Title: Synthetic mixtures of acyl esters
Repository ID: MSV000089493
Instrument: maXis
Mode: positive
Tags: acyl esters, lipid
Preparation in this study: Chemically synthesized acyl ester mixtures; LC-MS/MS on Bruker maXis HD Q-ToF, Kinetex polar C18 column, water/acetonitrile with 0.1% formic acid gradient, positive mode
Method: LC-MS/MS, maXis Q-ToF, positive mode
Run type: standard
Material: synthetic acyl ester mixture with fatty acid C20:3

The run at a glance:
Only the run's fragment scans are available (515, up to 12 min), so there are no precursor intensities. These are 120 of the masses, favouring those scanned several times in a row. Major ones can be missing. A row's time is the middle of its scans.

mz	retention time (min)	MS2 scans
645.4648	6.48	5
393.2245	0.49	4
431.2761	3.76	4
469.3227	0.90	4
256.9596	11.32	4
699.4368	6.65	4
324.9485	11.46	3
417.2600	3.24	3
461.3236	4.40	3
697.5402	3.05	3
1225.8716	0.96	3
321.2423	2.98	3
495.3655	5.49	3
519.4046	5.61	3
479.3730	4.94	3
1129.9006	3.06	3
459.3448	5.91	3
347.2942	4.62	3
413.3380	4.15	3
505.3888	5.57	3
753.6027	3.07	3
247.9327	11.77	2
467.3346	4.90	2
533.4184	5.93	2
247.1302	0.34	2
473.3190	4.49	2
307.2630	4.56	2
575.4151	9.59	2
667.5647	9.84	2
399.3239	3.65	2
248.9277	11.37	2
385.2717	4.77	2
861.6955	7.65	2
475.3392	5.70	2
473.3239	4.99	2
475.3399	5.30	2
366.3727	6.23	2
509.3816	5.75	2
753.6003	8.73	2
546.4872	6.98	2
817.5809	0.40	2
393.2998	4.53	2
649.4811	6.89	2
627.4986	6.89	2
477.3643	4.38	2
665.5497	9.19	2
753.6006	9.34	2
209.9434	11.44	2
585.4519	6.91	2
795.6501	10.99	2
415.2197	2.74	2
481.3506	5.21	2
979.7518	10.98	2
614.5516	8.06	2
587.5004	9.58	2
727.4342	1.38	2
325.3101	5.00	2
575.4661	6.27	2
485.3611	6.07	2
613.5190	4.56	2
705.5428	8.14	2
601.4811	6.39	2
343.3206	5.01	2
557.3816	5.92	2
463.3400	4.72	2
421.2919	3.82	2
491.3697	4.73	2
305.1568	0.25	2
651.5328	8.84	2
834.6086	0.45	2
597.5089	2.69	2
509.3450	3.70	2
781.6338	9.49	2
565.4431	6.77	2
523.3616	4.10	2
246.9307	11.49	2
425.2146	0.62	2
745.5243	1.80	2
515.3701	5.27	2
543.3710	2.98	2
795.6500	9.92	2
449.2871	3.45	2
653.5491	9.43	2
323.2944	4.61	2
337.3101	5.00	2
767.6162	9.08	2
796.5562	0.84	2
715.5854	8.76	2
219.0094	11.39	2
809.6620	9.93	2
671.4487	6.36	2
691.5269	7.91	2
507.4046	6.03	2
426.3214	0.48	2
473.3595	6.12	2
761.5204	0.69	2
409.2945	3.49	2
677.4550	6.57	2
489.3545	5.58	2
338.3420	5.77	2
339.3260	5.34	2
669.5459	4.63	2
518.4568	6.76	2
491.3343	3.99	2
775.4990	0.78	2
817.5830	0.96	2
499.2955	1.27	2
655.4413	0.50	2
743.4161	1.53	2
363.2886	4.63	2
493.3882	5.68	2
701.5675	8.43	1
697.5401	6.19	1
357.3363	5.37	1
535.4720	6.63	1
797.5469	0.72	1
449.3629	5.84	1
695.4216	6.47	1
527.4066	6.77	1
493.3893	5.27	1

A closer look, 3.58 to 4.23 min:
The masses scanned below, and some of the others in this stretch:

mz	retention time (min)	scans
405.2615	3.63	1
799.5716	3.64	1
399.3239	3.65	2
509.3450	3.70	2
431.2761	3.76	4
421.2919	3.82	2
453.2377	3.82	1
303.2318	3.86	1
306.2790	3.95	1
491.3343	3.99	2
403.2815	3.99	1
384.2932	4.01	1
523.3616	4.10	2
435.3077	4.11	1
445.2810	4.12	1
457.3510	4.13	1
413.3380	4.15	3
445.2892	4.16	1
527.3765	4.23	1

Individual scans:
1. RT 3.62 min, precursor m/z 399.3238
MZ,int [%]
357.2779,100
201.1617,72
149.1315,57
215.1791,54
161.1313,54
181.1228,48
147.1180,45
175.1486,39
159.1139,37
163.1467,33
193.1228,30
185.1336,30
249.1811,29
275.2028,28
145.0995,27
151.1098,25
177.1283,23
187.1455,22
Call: Formula: undetermined. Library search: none.

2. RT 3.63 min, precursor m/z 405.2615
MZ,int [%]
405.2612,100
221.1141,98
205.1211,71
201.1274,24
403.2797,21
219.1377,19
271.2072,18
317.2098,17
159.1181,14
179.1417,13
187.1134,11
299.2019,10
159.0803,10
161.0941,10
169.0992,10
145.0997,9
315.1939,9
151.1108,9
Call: Tentative composition C22H38NaO5+.
Structure candidates for C22H38O5 [M+Na]+, most likely first:
- Unoprostone, CCCCCCCC(=O)CCC1C(O)CC(O)C1CC=CCCCC(=O)O (0.15)
- something else (0.85)

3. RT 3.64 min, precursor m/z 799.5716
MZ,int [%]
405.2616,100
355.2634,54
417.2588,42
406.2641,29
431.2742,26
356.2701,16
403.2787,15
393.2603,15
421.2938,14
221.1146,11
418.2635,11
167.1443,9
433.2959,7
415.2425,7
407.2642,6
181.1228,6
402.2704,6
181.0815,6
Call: [M+H]+ of C48H78O9; a weak lead is CC(CCC(=O)OC1CCC2(C)C(C1)CC(O)C1C2CC(O)C2(C)C(C(C)CCC(=O)O)CCC12)C1CCC2C3C(O)CC4CC(O)CCC4(C)C3CC(O)C12C or something close to it. A better scan would help confirm this.
Structure candidates for C48H78O9 [M+H]+, most likely first:
- CC(CCC(=O)OC1CCC2(C)C(C1)CC(O)C1C2CC(O)C2(C)C(C(C)CCC(=O)O)CCC12)C1CCC2C3C(O)CC4CC(O)CCC4(C)C3CC(O)C12C (0.28)
- CC(CCC(=O)OC(=O)CCC(C)C1CCC2C3C(O)CC4CC(O)CCC4(C)C3CC(O)C12C)C1CCC2C3C(O)CC4CC(O)CCC4(C)C3CC(O)C12C (0.23)
- something else (0.49)

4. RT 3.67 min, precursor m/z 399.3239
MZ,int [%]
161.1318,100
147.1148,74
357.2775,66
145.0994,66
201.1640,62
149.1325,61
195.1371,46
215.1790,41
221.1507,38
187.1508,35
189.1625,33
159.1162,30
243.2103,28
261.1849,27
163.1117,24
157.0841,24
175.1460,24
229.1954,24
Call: Neutral losses: C3H6 to 357.2775. Tentative composition C27H43O2+. Class: Steroids and steroid derivatives.

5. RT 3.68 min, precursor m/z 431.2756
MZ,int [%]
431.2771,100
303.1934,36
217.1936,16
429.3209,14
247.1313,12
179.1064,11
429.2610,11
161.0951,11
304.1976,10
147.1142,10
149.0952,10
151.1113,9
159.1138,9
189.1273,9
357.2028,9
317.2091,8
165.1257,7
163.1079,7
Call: Tentative composition C24H40NaO5+. A better scan would help confirm this.

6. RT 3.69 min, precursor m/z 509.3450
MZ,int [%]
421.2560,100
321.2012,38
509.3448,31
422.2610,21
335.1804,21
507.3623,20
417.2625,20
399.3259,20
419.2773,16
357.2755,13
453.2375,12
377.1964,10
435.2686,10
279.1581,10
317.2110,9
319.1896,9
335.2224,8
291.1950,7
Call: Formula: undetermined. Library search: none.

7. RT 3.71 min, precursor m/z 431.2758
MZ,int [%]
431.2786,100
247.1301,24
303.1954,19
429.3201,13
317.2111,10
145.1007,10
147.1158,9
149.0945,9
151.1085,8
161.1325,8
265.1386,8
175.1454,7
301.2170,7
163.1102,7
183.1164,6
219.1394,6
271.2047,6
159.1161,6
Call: Low-mass fragments fit 159.1161 C12H15+. Formula: undetermined. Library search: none.

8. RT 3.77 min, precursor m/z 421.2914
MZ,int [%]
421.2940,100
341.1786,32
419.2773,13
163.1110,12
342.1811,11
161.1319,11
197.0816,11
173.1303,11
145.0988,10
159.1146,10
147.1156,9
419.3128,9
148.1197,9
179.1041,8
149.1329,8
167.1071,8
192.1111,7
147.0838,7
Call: Formula: undetermined. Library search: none.

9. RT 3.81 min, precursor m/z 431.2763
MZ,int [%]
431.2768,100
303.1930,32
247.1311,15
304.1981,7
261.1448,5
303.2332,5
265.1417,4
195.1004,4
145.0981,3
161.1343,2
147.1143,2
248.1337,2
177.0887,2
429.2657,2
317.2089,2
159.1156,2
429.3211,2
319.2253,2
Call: Tentative composition C24H40NaO5+.

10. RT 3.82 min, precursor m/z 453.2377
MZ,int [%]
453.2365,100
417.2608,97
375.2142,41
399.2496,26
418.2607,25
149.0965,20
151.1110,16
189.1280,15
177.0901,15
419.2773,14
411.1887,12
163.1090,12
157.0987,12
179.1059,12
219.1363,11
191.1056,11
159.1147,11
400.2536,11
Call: Neutral losses: HCl to 417.2608, C3H6 to 411.1887. Likely CC(C)OC(=O)COCC=CCC1C(Cl)CC(O)C1CCC(O)C1CCCCC1 (C23H39ClO5, [M+Na]+).
Structure candidates for C23H39ClO5 [M+Na]+, most likely first:
- CC(C)OC(=O)COCC=CCC1C(Cl)CC(O)C1CCC(O)C1CCCCC1 (0.79)
- CC(C)OC(=O)CCCC=CCC1C(Cl)CC(O)C1OCC(O)C1CCCCC1 (0.03)
- something else (0.18)

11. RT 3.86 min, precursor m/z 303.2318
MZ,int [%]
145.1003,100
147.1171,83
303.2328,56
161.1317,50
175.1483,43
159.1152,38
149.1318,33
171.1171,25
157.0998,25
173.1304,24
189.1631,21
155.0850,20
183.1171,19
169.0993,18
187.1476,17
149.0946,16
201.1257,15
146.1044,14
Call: Ion formula C20H31O2+; adduct and structure open.

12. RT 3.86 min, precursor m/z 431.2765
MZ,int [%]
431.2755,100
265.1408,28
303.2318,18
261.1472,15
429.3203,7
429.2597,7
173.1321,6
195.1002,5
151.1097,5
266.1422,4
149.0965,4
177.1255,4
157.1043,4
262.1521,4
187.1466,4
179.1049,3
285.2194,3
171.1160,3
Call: Tentative composition C24H40NaO5+.

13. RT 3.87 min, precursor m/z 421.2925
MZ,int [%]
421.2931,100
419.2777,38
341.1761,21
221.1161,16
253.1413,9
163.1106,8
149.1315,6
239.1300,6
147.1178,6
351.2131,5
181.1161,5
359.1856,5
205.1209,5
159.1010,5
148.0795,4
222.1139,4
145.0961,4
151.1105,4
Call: Low-mass fragments fit 159.1010 C8H15O3+. Formula: undetermined. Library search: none.

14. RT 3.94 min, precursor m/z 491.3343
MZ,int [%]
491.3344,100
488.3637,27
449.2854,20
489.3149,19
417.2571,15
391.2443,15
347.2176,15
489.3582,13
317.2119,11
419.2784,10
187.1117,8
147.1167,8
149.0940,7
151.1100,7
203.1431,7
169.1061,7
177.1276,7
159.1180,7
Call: Neutral losses: C3H6 to 449.2854. Formula: undetermined. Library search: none.

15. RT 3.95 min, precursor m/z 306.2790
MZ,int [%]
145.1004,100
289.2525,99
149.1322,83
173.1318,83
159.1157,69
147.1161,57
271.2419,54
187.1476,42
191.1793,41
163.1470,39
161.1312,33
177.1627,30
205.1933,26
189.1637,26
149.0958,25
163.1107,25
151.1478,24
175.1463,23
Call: Ion formula C20H36NO+; adduct and structure open.

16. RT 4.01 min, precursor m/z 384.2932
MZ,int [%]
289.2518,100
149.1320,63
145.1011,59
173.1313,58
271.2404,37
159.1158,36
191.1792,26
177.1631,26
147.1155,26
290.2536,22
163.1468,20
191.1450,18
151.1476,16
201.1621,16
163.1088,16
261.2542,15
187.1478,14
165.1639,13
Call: Low-mass fragments fit 165.1639 C12H21+, 151.1476 C11H19+. Formula: undetermined. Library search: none.

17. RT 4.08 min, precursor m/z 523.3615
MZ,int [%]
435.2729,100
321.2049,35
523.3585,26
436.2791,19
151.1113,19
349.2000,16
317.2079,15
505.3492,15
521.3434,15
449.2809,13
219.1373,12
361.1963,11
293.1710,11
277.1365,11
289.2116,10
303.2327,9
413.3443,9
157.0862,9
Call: Neutral losses: H2O to 505.3492. Low-mass fragments fit 157.0862 C8H13O3+. Formula: undetermined. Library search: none.

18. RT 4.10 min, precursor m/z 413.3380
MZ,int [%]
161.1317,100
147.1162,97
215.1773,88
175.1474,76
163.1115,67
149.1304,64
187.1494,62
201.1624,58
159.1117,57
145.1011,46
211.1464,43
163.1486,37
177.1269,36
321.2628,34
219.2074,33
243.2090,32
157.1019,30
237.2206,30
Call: Low-mass fragments fit 163.1115 C11H15O+. Formula: undetermined. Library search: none.

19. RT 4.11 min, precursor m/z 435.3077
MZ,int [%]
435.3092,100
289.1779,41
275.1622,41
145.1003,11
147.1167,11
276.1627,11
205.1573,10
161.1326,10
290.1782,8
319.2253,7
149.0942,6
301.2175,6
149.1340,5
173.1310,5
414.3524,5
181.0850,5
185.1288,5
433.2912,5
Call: Formula: undetermined. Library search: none.

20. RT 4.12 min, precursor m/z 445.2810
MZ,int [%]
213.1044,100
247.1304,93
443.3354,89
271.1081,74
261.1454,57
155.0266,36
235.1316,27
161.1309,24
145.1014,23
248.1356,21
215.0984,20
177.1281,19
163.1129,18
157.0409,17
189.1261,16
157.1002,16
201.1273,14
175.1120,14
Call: Low-mass fragments fit 157.1002 C12H13+. Formula: undetermined. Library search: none.

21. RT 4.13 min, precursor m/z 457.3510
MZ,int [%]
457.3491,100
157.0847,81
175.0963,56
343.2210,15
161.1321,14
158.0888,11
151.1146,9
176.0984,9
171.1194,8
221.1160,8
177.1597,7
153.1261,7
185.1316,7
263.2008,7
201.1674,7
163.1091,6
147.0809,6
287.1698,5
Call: Tentative composition C26H49O6+. A better scan would help confirm this.

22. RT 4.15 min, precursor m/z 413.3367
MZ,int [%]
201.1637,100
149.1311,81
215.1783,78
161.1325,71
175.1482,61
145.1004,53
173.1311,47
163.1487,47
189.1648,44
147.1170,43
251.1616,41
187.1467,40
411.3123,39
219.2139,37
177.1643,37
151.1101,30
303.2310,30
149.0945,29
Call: Formula: undetermined. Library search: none.

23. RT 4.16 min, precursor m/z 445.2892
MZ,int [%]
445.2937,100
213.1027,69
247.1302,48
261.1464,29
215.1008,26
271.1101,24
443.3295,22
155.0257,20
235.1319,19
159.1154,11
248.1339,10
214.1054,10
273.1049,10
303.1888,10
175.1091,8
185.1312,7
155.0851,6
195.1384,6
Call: Low-mass fragments fit 155.0851 C12H11+. Formula: undetermined. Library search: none.

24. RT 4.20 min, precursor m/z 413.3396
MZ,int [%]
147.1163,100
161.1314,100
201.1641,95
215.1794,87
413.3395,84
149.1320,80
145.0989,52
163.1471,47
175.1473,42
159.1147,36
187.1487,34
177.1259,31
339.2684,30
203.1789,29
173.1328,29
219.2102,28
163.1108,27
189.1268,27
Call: Tentative composition C28H45O2+. A better scan would help confirm this.

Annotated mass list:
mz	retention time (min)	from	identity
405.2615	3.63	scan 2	tentatively C22H38NaO5+
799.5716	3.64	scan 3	tentatively CC(CCC(=O)OC1CCC2(C)C(C1)CC(O)C1C2CC(O)C2(C)C(C(C)CCC(=O)O)CCC12)C1CCC2C3C(O)CC4CC(O)CCC4(C)C3CC(O)C12C or an isomer, C48H78O9 [M+H]+
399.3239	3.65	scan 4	tentatively C27H43O2+
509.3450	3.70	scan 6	unknown
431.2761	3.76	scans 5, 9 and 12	tentatively C24H40NaO5+
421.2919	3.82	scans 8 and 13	unknown
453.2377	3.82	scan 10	likely CC(C)OC(=O)COCC=CCC1C(Cl)CC(O)C1CCC(O)C1CCCCC1, C23H39ClO5 [M+Na]+
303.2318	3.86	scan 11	C20H31O2+
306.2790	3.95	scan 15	C20H36NO+
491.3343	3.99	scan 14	unknown
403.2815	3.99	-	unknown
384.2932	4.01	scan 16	unknown
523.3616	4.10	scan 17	unknown
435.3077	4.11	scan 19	unknown
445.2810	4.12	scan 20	unknown
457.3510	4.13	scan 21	tentatively C26H49O6+
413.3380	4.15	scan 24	tentatively C28H45O2+
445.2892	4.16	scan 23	unknown
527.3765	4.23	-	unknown